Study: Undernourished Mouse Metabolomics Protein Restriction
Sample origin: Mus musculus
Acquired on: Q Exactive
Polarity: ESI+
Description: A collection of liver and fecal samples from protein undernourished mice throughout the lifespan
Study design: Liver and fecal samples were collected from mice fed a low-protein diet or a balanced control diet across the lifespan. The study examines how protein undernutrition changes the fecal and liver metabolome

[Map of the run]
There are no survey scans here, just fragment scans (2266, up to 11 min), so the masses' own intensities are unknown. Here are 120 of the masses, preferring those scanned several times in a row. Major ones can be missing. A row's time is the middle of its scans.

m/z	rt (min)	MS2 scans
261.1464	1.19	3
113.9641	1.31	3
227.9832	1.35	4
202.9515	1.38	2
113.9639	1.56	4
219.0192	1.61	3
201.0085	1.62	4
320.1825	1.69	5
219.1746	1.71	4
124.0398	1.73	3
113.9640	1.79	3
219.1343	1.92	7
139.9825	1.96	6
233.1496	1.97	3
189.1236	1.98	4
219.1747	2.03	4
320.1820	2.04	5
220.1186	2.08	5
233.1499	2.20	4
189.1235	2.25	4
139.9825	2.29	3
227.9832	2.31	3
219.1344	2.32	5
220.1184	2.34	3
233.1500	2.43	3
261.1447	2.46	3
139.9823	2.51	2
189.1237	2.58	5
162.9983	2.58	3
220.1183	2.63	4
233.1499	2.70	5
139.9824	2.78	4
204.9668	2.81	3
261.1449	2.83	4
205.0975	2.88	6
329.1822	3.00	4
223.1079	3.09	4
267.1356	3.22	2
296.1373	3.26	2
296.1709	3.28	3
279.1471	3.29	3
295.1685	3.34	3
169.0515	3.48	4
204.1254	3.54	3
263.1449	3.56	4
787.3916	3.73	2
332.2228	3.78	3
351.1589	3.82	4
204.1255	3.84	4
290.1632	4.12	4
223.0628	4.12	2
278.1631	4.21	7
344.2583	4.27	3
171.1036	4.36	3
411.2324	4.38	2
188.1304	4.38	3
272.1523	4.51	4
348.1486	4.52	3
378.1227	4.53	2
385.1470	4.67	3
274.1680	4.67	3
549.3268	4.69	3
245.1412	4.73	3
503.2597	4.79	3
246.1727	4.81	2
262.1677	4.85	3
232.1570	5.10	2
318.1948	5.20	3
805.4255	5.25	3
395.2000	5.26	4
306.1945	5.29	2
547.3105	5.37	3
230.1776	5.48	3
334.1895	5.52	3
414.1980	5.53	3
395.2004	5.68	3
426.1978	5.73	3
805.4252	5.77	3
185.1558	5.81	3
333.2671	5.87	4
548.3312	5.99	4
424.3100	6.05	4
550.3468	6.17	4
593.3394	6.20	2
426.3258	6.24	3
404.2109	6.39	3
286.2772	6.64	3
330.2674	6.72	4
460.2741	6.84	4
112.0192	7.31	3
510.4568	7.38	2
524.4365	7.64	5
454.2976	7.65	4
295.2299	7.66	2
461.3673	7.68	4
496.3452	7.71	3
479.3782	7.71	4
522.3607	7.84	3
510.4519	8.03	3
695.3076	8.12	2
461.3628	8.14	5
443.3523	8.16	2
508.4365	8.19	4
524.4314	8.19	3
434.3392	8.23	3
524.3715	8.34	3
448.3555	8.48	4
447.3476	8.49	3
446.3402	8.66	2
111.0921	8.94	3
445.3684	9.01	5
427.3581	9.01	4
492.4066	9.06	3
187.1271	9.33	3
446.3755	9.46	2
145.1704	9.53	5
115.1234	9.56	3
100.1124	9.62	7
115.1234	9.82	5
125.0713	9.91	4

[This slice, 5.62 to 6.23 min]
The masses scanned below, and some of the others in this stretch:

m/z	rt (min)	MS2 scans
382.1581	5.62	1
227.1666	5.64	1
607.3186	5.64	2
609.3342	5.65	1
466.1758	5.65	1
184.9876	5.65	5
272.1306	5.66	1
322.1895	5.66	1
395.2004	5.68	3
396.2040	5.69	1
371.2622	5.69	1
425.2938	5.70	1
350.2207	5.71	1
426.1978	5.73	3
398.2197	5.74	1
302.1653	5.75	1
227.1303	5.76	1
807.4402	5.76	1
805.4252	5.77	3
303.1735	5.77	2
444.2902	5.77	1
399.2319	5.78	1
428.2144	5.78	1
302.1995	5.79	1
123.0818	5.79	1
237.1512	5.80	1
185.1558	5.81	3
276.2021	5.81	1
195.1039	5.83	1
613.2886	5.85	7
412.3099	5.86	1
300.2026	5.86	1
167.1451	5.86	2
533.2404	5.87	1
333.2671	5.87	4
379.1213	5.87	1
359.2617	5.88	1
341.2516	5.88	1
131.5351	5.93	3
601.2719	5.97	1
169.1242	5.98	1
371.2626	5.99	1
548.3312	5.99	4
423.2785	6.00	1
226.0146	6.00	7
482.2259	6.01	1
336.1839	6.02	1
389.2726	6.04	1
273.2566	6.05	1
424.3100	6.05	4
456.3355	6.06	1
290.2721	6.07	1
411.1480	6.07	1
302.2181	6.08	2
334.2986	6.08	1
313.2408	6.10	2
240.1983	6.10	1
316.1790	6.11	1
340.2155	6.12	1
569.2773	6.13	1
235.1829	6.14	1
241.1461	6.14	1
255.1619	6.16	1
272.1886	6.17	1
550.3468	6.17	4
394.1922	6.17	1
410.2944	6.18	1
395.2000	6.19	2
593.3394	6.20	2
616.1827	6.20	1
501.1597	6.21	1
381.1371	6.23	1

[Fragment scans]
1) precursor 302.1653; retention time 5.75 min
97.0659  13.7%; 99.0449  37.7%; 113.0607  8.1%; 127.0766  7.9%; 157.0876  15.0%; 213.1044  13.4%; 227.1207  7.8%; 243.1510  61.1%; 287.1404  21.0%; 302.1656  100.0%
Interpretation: Unknown.

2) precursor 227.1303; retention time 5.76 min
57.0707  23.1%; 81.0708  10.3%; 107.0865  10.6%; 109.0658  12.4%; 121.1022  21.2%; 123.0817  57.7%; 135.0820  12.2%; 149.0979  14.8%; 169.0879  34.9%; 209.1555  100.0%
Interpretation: C12H19O4+; most likely C12H18O4 as [M+H]+. No structure assigned. Estimated probability 0.95.
Peak assignments: m/z 169.0879 C9H13O3+; m/z 149.0979 C10H13O+; m/z 135.0820 C9H11O+; m/z 123.0817 C8H11O+; m/z 121.1022 C9H13+; m/z 109.0658 C7H9O+; m/z 107.0865 C8H11+; m/z 81.0708 C6H9+; m/z 57.0707 C4H9+

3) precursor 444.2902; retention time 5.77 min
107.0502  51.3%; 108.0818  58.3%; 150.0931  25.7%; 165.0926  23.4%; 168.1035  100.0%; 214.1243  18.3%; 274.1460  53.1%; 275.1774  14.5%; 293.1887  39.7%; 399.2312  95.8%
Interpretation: Best ion formula, uncertain: C21H43NNaO7+. This ion alone may not settle the call. Estimated probability 0.71.
Peak assignments: m/z 214.1243 C14H16NO+; m/z 168.1035 C9H14NO2+; m/z 165.0926 C10H13O2+; m/z 150.0931 C9H12NO+; m/z 108.0818 C7H10N+; m/z 107.0502 C7H7O+

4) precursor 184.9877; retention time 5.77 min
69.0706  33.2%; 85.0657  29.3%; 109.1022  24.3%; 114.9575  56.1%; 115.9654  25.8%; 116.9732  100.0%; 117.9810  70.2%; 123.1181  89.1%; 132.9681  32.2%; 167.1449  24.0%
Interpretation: Likely inorganic or metal-containing ion. A better scan would help confirm this. Estimated probability 0.78.

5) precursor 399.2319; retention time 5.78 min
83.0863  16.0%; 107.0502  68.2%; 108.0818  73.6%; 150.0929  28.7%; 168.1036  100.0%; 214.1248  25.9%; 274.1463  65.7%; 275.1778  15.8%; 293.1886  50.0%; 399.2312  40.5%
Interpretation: C23H31N2O4+; most likely C23H30N2O4 as [M+H]+. No structure assigned. A better scan would help confirm this. Estimated probability 0.73.
Peak assignments: m/z 399.2312 precursor; m/z 274.1463 C16H20NO3+; m/z 214.1248 C14H16NO+; m/z 168.1036 C9H14NO2+; m/z 150.0929 C9H12NO+; m/z 108.0818 C7H10N+; m/z 107.0502 C7H7O+; m/z 83.0863 C6H11+

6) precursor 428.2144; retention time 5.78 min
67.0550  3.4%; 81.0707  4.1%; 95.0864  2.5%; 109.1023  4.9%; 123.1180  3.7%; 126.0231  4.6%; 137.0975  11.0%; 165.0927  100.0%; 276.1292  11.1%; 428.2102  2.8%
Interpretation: C21H34NO6S+; most likely C21H33NO6S as [M+H]+. No structure assigned. Estimated probability 0.82.
Chance of each structure for C21H33NO6S [M+H]+: 18% Cc1c(C)c2c(c(C)c1O)CCC(C)(CCCC(C)C(=O)NCCS(=O)(=O)O)O2 (in silico); 82% other
Peak assignments: m/z 428.2102 precursor; m/z 276.1292 C12H22NO4S+; m/z 165.0927 C10H13O2+; m/z 137.0975 C9H13O+; m/z 126.0231 C2H8NO3S+; m/z 109.1023 C8H13+; m/z 81.0707 C6H9+

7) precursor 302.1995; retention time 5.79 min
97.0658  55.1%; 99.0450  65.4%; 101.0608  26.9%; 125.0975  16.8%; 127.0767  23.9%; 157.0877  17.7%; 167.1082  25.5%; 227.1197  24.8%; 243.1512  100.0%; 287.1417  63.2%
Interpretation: Unassigned.

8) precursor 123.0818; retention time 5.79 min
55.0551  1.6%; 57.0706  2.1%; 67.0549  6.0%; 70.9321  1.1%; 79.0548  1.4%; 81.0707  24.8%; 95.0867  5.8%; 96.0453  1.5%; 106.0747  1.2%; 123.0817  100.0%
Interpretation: C8H11O+; most likely C8H10O as [M+H]+. No structure assigned. A better scan would help confirm this. Estimated probability 0.75.
Chance of each structure for C8H10O [M+H]+: 4% 3,4-Xylenol, Cc1ccc(O)cc1C; 3% 2-Methylbenzyl alcohol, Cc1ccccc1CO; 3% 2,4-dimethylphenol, Cc1ccc(O)c(C)c1; 3% 4-Ethylphenol, CCc1ccc(O)cc1; 3% 2,6-Xylenol, Cc1cccc(C)c1O; 84% other
Peak assignments: m/z 123.0817 precursor; m/z 95.0867 C7H11+; m/z 81.0707 C6H9+; m/z 79.0548 C6H7+; m/z 67.0549 C5H7+; m/z 57.0706 C4H9+; m/z 55.0551 C4H7+

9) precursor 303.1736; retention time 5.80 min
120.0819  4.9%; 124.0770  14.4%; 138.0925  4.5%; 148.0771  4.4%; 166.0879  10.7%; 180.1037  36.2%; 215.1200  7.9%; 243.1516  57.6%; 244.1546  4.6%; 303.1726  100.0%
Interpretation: Best ion formula, uncertain: C17H23N2O3+. A better scan would help confirm this. Estimated probability 0.66.
Peak assignments: m/z 303.1726 precursor; m/z 243.1516 C15H19N2O+; m/z 215.1200 C13H15N2O+; m/z 180.1037 C10H14NO2+; m/z 166.0879 C9H12NO2+; m/z 148.0771 C9H10NO+; m/z 138.0925 C8H12NO+; m/z 124.0770 C7H10NO+; m/z 120.0819 C8H10N+

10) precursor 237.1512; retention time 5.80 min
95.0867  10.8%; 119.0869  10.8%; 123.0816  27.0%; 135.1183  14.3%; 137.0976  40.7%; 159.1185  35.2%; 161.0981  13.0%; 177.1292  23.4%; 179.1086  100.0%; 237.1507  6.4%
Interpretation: C14H21O3+; most likely C14H20O3 as [M+H]+. No structure assigned. A better scan would help confirm this. Estimated probability 0.72.
Chance of each structure for C14H20O3 [M+H]+: 38% CC(=O)C=C(C)C12OOC(C=C1C)CC2(C)C; 10% CC(=O)C=C(C)C12OC1(C)C1OC1CC2(C)C; 8% 4-[5-(4-oxopentan-2-yl)furan-2-yl]pentan-2-one, CC(=O)CC(C)c1ccc(C(C)CC(C)=O)o1; 44% other
Peak assignments: m/z 237.1507 precursor; m/z 179.1086 C11H15O2+; m/z 177.1292 C12H17O+; m/z 161.0981 C11H13O+; m/z 159.1185 C12H15+; m/z 137.0976 C9H13O+; m/z 135.1183 C10H15+; m/z 123.0816 C8H11O+; m/z 119.0869 C9H11+; m/z 95.0867 C7H11+

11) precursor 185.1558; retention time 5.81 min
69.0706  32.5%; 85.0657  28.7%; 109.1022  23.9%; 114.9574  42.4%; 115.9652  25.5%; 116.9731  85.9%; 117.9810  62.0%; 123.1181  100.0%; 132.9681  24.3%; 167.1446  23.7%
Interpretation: C11H21O2+; most likely C11H20O2 as [M+H]+. No structure assigned. Estimated probability 0.85.
Peak assignments: m/z 167.1446 C11H19O+; m/z 123.1181 C9H15+; m/z 109.1022 C8H13+; m/z 85.0657 C5H9O+; m/z 69.0706 C5H9+

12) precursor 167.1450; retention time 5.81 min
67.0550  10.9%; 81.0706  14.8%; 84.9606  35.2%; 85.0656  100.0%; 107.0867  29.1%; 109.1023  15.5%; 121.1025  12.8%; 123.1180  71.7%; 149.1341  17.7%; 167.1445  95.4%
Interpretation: Elutes with scan 11, and the two masses fit one molecule, C11H20O2, as [M+H]+ there and [M+H-H2O]+ here. So this ion is probably C11H19O+.
Peak assignments: m/z 167.1445 precursor; m/z 149.1341 C11H17+; m/z 123.1180 C9H15+; m/z 121.1025 C9H13+; m/z 109.1023 C8H13+; m/z 107.0867 C8H11+; m/z 85.0656 C5H9O+; m/z 81.0706 C6H9+; m/z 67.0550 C5H7+

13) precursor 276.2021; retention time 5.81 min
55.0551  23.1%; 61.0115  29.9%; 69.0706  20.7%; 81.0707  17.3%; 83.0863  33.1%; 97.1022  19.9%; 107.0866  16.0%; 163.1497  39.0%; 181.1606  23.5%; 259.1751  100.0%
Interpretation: Best ion formula, uncertain: C14H30NO2S+. A better scan would help confirm this. Estimated probability 0.69.
Chance of each structure for C14H26O2S [M+NH4]+: 10% CCCCCCCCCC1CC(=O)OCCS1 (in silico); 90% other
Peak assignments: m/z 259.1751 C14H27O2S+; m/z 181.1606 C12H21O+; m/z 163.1497 C12H19+; m/z 107.0866 C8H11+; m/z 97.1022 C7H13+; m/z 83.0863 C6H11+; m/z 81.0707 C6H9+; m/z 69.0706 C5H9+; m/z 61.0115 C2H5S+; m/z 55.0551 C4H7+

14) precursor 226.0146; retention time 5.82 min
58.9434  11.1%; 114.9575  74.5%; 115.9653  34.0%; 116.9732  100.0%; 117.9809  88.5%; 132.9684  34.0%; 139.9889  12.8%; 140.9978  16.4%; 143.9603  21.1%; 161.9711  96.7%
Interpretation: Likely inorganic or metal-containing ion. Estimated probability 0.80.

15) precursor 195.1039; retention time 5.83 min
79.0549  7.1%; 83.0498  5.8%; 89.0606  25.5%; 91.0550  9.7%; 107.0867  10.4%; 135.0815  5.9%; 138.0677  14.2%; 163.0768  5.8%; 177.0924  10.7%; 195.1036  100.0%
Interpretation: Best ion formula, uncertain: C11H15O3+. Estimated probability 0.83.
Peak assignments: m/z 195.1036 precursor; m/z 177.0924 C11H13O2+; m/z 163.0768 C10H11O2+; m/z 135.0815 C9H11O+; m/z 107.0867 C8H11+; m/z 91.0550 C7H7+; m/z 83.0498 C5H7O+; m/z 79.0549 C6H7+

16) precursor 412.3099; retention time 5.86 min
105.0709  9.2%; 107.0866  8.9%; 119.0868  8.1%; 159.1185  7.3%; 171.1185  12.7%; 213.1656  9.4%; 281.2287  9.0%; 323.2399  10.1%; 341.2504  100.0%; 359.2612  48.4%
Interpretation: [M+NH4]+ of C23H38O5; a weak lead is Norcholic acid, CC(CC(=O)O)C1CCC2C3C(O)CC4CC(O)CCC4(C)C3CC(O)C12C or something close to it. A better scan would help confirm this. Estimated probability 0.69.
Chance of each structure for C23H38O5 [M+NH4]+: 11% Norcholic acid, CC(CC(=O)O)C1CCC2C3C(O)CC4CC(O)CCC4(C)C3CC(O)C12C; 5% CC(CCC(=O)O)C1CCC2C1C(O)CC1C2C(O)CC2CC(O)CCC21C; 3% Noravicholic acid, CC(CC(=O)O)C1C(O)CC2C3C(O)CC4CC(O)CCC4(C)C3CCC21C; 3% CC(CCC(=O)O)C1CCC2C3C(O)CC4CC(O)CCC4C3CC(O)C12C; 3% CC12CCC(O)CC1CC(O)C1C2CC(O)C2(C)C(CCCC(=O)O)CCC12; 75% other
Peak assignments: m/z 359.2612 C23H35O3+; m/z 341.2504 C23H33O2+; m/z 323.2399 C23H31O+; m/z 281.2287 C21H29+; m/z 213.1656 C16H21+; m/z 171.1185 C13H15+; m/z 159.1185 C12H15+; m/z 119.0868 C9H11+; m/z 107.0866 C8H11+; m/z 105.0709 C8H9+

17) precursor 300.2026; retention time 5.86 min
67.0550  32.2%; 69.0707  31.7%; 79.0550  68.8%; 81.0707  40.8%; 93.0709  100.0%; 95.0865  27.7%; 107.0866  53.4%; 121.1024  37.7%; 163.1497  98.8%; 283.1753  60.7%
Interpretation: Best ion formula, uncertain: C16H30NO2S+. A better scan would help confirm this. Estimated probability 0.85.
Peak assignments: m/z 283.1753 C16H27O2S+; m/z 163.1497 C12H19+; m/z 121.1024 C9H13+; m/z 107.0866 C8H11+; m/z 95.0865 C7H11+; m/z 93.0709 C7H9+; m/z 81.0707 C6H9+; m/z 79.0550 C6H7+; m/z 69.0707 C5H9+; m/z 67.0550 C5H7+

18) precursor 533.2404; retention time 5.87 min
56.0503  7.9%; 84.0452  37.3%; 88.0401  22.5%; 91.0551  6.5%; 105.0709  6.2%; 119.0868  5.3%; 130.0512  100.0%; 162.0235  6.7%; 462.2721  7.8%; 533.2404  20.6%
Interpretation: Small ions: 88.0401 C3H6NO2+, 84.0452 C4H6NO+, 56.0503 C3H6N+. Formula candidates: C32H34N2NaO4+ 0.35.

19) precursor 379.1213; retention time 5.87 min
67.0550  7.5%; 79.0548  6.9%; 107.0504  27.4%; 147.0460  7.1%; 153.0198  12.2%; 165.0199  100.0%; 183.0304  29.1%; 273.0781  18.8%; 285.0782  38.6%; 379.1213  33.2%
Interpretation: C22H19O6+; most likely C22H18O6 as [M+H]+. No structure assigned. A better scan would help confirm this. Estimated probability 0.90.
Chance of each structure for C22H18O6 [M+H]+: 14% Phelligrin A, O=C1CC(c2ccc(O)cc2)Oc2cc(O)c(Cc3ccccc3O)c(O)c21; 4% O=C1CC(c2ccc(O)cc2)Oc2c(Cc3ccc(O)cc3)c(O)cc(O)c21; 4% O=C1CC(c2ccc(O)cc2)Oc2c(Cc3ccccc3O)c(O)cc(O)c21 (in silico); 78% other
Peak assignments: m/z 379.1213 precursor; m/z 285.0782 C16H13O5+; m/z 273.0781 C15H13O5+; m/z 183.0304 C8H7O5+; m/z 165.0199 C8H5O4+; m/z 153.0198 C7H5O4+; m/z 147.0460 C9H7O2+; m/z 107.0504 C7H7O+; m/z 79.0548 C6H7+; m/z 67.0550 C5H7+

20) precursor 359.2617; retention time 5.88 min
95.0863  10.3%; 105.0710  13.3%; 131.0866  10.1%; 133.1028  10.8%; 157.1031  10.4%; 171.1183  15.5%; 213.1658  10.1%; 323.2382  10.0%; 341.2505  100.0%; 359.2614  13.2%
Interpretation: Comes out with scan 16, and together they fit one molecule, C23H38O5, as [M+NH4]+ there and [M+H-2H2O]+ here. That would make the ion C23H35O3+.
Chance of each structure for C23H38O5 [M+H-2H2O]+: 7% Noravicholic acid, CC(CC(=O)O)C1C(O)CC2C3C(O)CC4CC(O)CCC4(C)C3CCC21C; 7% Norcholic acid, CC(CC(=O)O)C1CCC2C3C(O)CC4CC(O)CCC4(C)C3CC(O)C12C; 86% other
Peak assignments: m/z 359.2614 precursor; m/z 341.2505 C23H33O2+; m/z 323.2382 C23H31O+; m/z 213.1658 C16H21+; m/z 171.1183 C13H15+; m/z 157.1031 C12H13+; m/z 133.1028 C10H13+; m/z 131.0866 C10H11+; m/z 105.0710 C8H9+; m/z 95.0863 C7H11+

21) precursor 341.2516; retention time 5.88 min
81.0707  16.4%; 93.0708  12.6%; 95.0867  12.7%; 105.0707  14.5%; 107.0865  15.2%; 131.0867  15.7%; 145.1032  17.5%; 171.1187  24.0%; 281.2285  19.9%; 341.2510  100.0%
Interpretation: Composition C23H33O2+; not identified further. A better scan would help confirm this. Estimated probability 0.97.
Peak assignments: m/z 341.2510 precursor; m/z 281.2285 C21H29+; m/z 171.1187 C13H15+; m/z 145.1032 C11H13+; m/z 131.0867 C10H11+; m/z 107.0865 C8H11+; m/z 105.0707 C8H9+; m/z 95.0867 C7H11+; m/z 93.0708 C7H9+; m/z 81.0707 C6H9+

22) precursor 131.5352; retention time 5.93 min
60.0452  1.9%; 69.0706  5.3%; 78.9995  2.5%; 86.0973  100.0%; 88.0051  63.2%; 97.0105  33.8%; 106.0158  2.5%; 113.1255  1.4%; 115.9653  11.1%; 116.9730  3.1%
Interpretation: Unknown.

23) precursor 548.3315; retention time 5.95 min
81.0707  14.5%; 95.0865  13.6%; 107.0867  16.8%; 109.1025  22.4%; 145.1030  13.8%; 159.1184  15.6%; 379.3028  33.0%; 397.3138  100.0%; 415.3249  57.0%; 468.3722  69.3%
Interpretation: Composition C27H50NO8S+; not identified further. Estimated probability 0.98. Likely class: Steroids and steroid derivatives. A better scan would help confirm this.
Peak assignments: m/z 468.3722 C27H50NO5+; m/z 415.3249 C24H47O3S+; m/z 397.3138 C24H45O2S+; m/z 159.1184 C12H15+; m/z 145.1030 C11H13+; m/z 109.1025 C8H13+; m/z 107.0867 C8H11+; m/z 95.0865 C7H11+; m/z 81.0707 C6H9+

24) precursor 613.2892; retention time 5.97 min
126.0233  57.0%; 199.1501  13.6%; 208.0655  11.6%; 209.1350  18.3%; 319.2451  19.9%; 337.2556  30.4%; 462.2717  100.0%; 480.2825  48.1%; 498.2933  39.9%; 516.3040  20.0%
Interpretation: [M+NH4]+ of C26H45NO10S2; a weak lead is 3-Sulfocholyltaurine, CC(CCC(=O)NCCS(=O)(=O)O)C1CCC2C3C(O)CC4CC(OS(=O)(=O)O)CCC4(C)C3CC(O)C12C or something close to it. Estimated probability 0.52.
Chance of each structure for C26H45NO10S2 [M+NH4]+: 26% 3-Sulfocholyltaurine, CC(CCC(=O)NCCS(=O)(=O)O)C1CCC2C3C(O)CC4CC(OS(=O)(=O)O)CCC4(C)C3CC(O)C12C; 16% CC(CCC(=O)NCCS(=O)(=O)O)C1CCC2C3C(OS(=O)(=O)O)CC4CC(O)CCC4(C)C3CC(O)C12C; 58% other
Peak assignments: m/z 516.3040 C26H46NO7S+; m/z 498.2933 C23H48NO6S2+; m/z 208.0655 C7H14NO4S+; m/z 126.0233 C2H8NO3S+

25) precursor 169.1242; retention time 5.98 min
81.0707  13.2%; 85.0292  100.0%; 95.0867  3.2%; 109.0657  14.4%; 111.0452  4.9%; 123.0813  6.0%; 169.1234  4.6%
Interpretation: Best ion formula, uncertain: C10H17O2+. Estimated probability 0.74.
Peak assignments: m/z 169.1234 precursor; m/z 123.0813 C8H11O+; m/z 111.0452 C6H7O2+; m/z 109.0657 C7H9O+; m/z 85.0292 C4H5O2+; m/z 81.0707 C6H9+

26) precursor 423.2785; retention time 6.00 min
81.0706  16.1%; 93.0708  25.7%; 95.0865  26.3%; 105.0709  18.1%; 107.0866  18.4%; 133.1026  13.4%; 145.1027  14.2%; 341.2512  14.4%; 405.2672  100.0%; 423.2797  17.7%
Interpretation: Best ion formula, uncertain: C24H39O6+. This ion alone may not settle the call. Estimated probability 0.86.
Peak assignments: m/z 423.2797 precursor; m/z 405.2672 C24H37O5+; m/z 341.2512 C23H33O2+; m/z 145.1027 C11H13+; m/z 133.1026 C10H13+; m/z 107.0866 C8H11+; m/z 105.0709 C8H9+; m/z 95.0865 C7H11+; m/z 93.0708 C7H9+; m/z 81.0706 C6H9+

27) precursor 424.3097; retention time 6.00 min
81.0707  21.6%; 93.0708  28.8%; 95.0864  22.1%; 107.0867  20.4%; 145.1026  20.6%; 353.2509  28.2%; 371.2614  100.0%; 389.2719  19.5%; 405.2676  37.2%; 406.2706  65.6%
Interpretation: C24H42NO5+; most likely C24H38O5 as [M+NH4]+. No structure assigned. Estimated probability 0.92. Likely class: Steroids and steroid derivatives. A better scan would help confirm this.
Chance of each structure for C24H38O5 [M+NH4]+: 14% 3-Dehydrocholic acid, CC(CCC(=O)O)C1CCC2C3C(O)CC4CC(=O)CCC4(C)C3CC(O)C12C; 8% 2beta,3beta-Dihydroxy-6-oxo-5alpha-cholan-24-oic Acid, CC(CCC(=O)O)C1CCC2C3CC(=O)C4CC(O)C(O)CC4(C)C3CCC12C; 6% CC(CCC(=O)O)C1CCC2C3C(O)C(=O)C4CC(O)CCC4(C)C3CCC12C; 5% CC(CCC(=O)O)C1CCC2C3OC(=O)CC4CC(O)CCC4(C)C3CCC12C; 4% 6beta,12alpha-Dihydroxy-3-oxo-5beta-cholan-24-oic Acid, CC(CCC(=O)O)C1CCC2C3CC(O)C4CC(=O)CCC4(C)C3CC(O)C12C; 63% other
Peak assignments: m/z 389.2719 C24H37O4+; m/z 371.2614 C24H35O3+; m/z 353.2509 C24H33O2+; m/z 145.1026 C11H13+; m/z 107.0867 C8H11+; m/z 95.0864 C7H11+; m/z 93.0708 C7H9+; m/z 81.0707 C6H9+

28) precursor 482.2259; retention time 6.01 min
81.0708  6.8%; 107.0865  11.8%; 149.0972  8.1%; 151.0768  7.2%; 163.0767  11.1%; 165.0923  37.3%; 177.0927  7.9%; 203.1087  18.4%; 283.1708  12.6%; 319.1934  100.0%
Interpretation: Small ions: 107.0865 C8H11+, 81.0708 C6H9+. Formula candidates: C20H36NO12+ 0.16.

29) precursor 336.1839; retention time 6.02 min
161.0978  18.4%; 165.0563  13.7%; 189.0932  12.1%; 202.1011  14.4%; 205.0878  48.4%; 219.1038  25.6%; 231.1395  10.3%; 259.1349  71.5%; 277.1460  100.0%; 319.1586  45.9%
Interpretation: Losses from the precursor: NH3 to 319.1586. Formula candidates: C18H26NO5+ 0.56; C15H30NO5S+ 0.20. Top candidate: [M+NH4]+ of C18H22O5. If C18H26NO5+: peaks explained: 319.1586 C18H23O5+, 277.1460 C16H21O4+, 259.1349 C16H19O3+, 231.1395 C15H19O2+, 219.1038 C13H15O3+, 205.0878 C12H13O3+, 189.0932 C12H13O2+, 165.0563 C9H9O3+, 161.0978 C11H13O+.

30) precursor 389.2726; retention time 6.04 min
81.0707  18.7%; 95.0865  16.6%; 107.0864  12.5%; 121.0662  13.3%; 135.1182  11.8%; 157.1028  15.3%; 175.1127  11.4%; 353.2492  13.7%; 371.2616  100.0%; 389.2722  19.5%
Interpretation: Comes out with scan 27, and the two masses fit one molecule, C24H38O5, as [M+NH4]+ there and [M+H-H2O]+ here. That would make the ion C24H37O4+.
Chance of each structure for C24H36O4 [M+H]+: 13% 3,12-Diketocholanic acid, CC(CCC(=O)O)C1CCC2C3CCC4CC(=O)CCC4(C)C3CC(=O)C12C; 4% 3,11-Dioxo-5beta-cholan-24-oic Acid, CC(CCC(=O)O)C1CCC2C3CCC4CC(=O)CCC4(C)C3C(=O)CC12C; 83% other
Peak assignments: m/z 389.2722 precursor; m/z 371.2616 C24H35O3+; m/z 353.2492 C24H33O2+; m/z 175.1127 C12H15O+; m/z 157.1028 C12H13+; m/z 135.1182 C10H15+; m/z 121.0662 C8H9O+; m/z 107.0864 C8H11+; m/z 95.0865 C7H11+; m/z 81.0707 C6H9+

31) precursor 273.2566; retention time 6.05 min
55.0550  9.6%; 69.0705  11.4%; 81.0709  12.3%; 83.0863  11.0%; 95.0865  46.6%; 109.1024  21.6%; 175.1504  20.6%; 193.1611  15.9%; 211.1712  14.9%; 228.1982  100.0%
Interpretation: Best ion formula, uncertain: C15H33N2O2+. A better scan would help confirm this. Estimated probability 0.62.
Peak assignments: m/z 228.1982 C13H26NO2+; m/z 109.1024 C8H13+; m/z 95.0865 C7H11+; m/z 83.0863 C6H11+; m/z 81.0709 C6H9+; m/z 69.0705 C5H9+; m/z 55.0550 C4H7+

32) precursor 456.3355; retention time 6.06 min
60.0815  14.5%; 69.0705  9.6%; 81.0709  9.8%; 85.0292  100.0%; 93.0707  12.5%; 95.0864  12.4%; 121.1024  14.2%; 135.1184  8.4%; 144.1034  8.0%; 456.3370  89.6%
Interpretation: [M+H]+ of CAR 18:2;O2, C25H45NO6 (rule-based lipid annotation).
Peak assignments: m/z 456.3370 precursor; m/z 144.1034 C7H14NO2+; m/z 135.1184 C10H15+; m/z 121.1024 C9H13+; m/z 95.0864 C7H11+; m/z 93.0707 C7H9+; m/z 85.0292 C4H5O2+; m/z 81.0709 C6H9+; m/z 69.0705 C5H9+; m/z 60.0815 C3H10N+

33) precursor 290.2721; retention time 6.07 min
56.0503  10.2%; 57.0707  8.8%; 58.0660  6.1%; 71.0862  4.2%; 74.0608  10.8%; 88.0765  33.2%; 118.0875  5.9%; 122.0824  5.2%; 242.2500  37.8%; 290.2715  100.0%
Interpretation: C16H36NO3+; most likely C16H35NO3 as [M+H]+. No structure assigned. A better scan would help confirm this. Estimated probability 0.84.
Chance of each structure for C16H35NO3 [M+H]+: 44% N,N-bis(2-hydroxyethyl)dodecan-1-amine oxide, CCCCCCCCCCCC[N+]([O-])(CCO)CCO; 56% other
Peak assignments: m/z 290.2715 precursor; m/z 242.2500 C15H32NO+; m/z 122.0824 C4H12NO3+; m/z 118.0875 C5H12NO2+; m/z 88.0765 C4H10NO+; m/z 74.0608 C3H8NO+; m/z 71.0862 C5H11+; m/z 58.0660 C3H8N+; m/z 57.0707 C4H9+; m/z 56.0503 C3H6N+

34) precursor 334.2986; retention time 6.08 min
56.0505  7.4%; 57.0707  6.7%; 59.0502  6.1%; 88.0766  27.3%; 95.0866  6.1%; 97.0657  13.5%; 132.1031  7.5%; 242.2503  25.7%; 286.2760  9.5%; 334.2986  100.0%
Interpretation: Best ion formula, uncertain: C18H40NO4+. A better scan would help confirm this. Estimated probability 0.78.
Peak assignments: m/z 334.2986 precursor; m/z 286.2760 C17H36NO2+; m/z 242.2503 C15H32NO+; m/z 132.1031 C6H14NO2+; m/z 97.0657 C6H9O+; m/z 95.0866 C7H11+; m/z 88.0766 C4H10NO+; m/z 59.0502 C3H7O+; m/z 57.0707 C4H9+; m/z 56.0505 C3H6N+

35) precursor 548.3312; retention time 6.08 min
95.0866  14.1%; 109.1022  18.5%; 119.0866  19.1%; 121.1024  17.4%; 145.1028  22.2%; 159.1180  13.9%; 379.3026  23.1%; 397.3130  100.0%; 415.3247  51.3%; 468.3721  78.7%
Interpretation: Composition C27H50NO8S+; not identified further. Estimated probability 1.00.
Peak assignments: m/z 468.3721 C27H50NO5+; m/z 415.3247 C24H47O3S+; m/z 397.3130 C24H45O2S+; m/z 159.1180 C12H15+; m/z 145.1028 C11H13+; m/z 121.1024 C9H13+; m/z 119.0866 C9H11+; m/z 109.1022 C8H13+; m/z 95.0866 C7H11+

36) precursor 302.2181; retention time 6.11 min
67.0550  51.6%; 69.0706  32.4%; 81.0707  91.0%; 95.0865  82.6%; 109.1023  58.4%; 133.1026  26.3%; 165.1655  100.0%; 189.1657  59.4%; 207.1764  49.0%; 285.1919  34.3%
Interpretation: Best ion formula, uncertain: C16H32NO2S+. Estimated probability 0.81.
Peak assignments: m/z 285.1919 C16H29O2S+; m/z 207.1764 C14H23O+; m/z 165.1655 C12H21+; m/z 133.1026 C10H13+; m/z 109.1023 C8H13+; m/z 95.0865 C7H11+; m/z 81.0707 C6H9+; m/z 69.0706 C5H9+; m/z 67.0550 C5H7+

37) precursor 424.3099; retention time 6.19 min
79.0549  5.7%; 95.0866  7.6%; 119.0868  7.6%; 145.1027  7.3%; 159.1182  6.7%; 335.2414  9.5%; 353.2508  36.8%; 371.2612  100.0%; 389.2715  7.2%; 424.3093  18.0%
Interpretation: C24H38O5, [M+NH4]+: 3-Dehydrocholic acid or an isomer (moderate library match). CC(CCC(=O)O)C1CCC2C3C(O)CC4CC(=O)CCC4(C)C3CC(O)C12C.
Peak assignments: m/z 424.3093 precursor; m/z 371.2612 C24H35O3+; m/z 353.2508 C24H33O2+; m/z 335.2414 C24H31O+; m/z 159.1182 C12H15+; m/z 145.1027 C11H13+; m/z 119.0868 C9H11+; m/z 95.0866 C7H11+; m/z 79.0549 C6H7+

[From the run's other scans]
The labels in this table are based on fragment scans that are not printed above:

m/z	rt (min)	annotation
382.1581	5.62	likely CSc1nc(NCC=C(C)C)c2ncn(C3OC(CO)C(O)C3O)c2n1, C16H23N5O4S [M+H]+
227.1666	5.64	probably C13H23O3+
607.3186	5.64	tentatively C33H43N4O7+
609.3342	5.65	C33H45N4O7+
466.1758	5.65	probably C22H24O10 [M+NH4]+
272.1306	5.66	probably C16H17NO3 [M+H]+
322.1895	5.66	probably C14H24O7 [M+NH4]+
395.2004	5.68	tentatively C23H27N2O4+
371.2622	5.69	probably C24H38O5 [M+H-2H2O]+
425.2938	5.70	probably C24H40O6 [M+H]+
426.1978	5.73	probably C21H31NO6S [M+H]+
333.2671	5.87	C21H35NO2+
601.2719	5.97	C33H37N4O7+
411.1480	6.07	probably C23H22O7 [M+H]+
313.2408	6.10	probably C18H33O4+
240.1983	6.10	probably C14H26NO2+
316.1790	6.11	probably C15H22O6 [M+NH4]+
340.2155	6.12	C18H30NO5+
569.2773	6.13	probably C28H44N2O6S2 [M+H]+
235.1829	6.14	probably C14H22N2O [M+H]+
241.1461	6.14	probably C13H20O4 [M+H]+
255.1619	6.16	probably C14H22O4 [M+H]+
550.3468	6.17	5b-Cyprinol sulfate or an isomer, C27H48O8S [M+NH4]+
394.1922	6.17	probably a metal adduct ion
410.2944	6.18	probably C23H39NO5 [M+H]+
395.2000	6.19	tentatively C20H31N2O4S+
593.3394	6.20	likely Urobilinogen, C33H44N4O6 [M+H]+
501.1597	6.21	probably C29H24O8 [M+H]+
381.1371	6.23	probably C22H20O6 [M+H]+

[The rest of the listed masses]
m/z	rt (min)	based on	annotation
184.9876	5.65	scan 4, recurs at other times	probably an inorganic or metal-containing ion (perhaps background, or a peak's tail)
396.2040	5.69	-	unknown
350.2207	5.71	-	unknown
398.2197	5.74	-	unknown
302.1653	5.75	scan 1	unknown
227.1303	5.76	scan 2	probably C12H18O4 [M+H]+
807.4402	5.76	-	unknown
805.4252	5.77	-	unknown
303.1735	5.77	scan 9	tentatively C17H23N2O3+
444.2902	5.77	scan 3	tentatively C21H43NNaO7+
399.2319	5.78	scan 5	probably C23H30N2O4 [M+H]+
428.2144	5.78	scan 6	probably C21H33NO6S [M+H]+
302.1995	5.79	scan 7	unknown
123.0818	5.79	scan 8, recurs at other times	probably C8H10O [M+H]+ (perhaps background, or a peak's tail)
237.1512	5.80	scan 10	probably C14H20O3 [M+H]+
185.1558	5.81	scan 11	probably C11H20O2 [M+H]+
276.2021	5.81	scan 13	tentatively C14H30NO2S+
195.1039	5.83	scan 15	tentatively C11H15O3+
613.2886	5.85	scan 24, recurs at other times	tentatively 3-Sulfocholyltaurine or an isomer, C26H45NO10S2 [M+NH4]+ (perhaps background, or a peak's tail)
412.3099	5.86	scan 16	tentatively Norcholic acid or an isomer, C23H38O5 [M+NH4]+
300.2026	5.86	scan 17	tentatively C16H30NO2S+
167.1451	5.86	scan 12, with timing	probably [M+H-H2O]+ of the molecule that gives 185.1558 (C11H20O2)
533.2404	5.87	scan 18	unknown
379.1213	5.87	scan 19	probably C22H18O6 [M+H]+
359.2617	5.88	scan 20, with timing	probably [M+H-2H2O]+ of the molecule that gives 412.3099 (tentatively Norcholic acid or an isomer)
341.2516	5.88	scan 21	probably C23H33O2+
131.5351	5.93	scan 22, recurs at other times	unknown (perhaps background, or a peak's tail)
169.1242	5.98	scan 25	tentatively C10H17O2+
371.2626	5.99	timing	probably [M+H-2H2O]+ of the molecule that gives 424.3100 (tentatively 3-Dehydrocholic acid or an isomer)
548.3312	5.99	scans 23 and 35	probably C27H50NO8S+
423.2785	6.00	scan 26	tentatively C24H39O6+
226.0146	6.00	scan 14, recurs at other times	probably an inorganic or metal-containing ion (perhaps background, or a peak's tail)
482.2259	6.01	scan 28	unknown
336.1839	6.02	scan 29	unknown
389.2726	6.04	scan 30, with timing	probably [M+H-H2O]+ of the molecule that gives 424.3100 (tentatively 3-Dehydrocholic acid or an isomer)
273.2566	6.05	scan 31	tentatively C15H33N2O2+
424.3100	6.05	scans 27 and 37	tentatively 3-Dehydrocholic acid or an isomer, C24H38O5 [M+NH4]+
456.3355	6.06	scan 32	CAR 18:2;O2, C25H45NO6 [M+H]+
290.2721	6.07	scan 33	probably C16H35NO3 [M+H]+
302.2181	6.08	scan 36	tentatively C16H32NO2S+
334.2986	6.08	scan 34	tentatively C18H40NO4+
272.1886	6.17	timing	probably [M+NH4]+ of the molecule that gives 255.1619 (C14H22O4)
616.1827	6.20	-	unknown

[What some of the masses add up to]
- At 5.81 min, 2 masses probably come from one molecule, C11H20O2: 185.1558 [M+H]+ and 167.1451 [M+H-H2O]+.
- At 5.86 min, 2 masses probably come from one molecule, tentatively Norcholic acid or an isomer (C23H38O5): 412.3099 [M+NH4]+ and 359.2617 [M+H-2H2O]+.
- At 6.05 min, 3 masses probably come from one molecule, tentatively 3-Dehydrocholic acid or an isomer (C24H38O5): 424.3100 [M+NH4]+, 389.2726 [M+H-H2O]+ and 371.2626 [M+H-2H2O]+.
- At 6.16 min, 2 masses probably come from one molecule, C14H22O4: 255.1619 [M+H]+ and 272.1886 [M+NH4]+.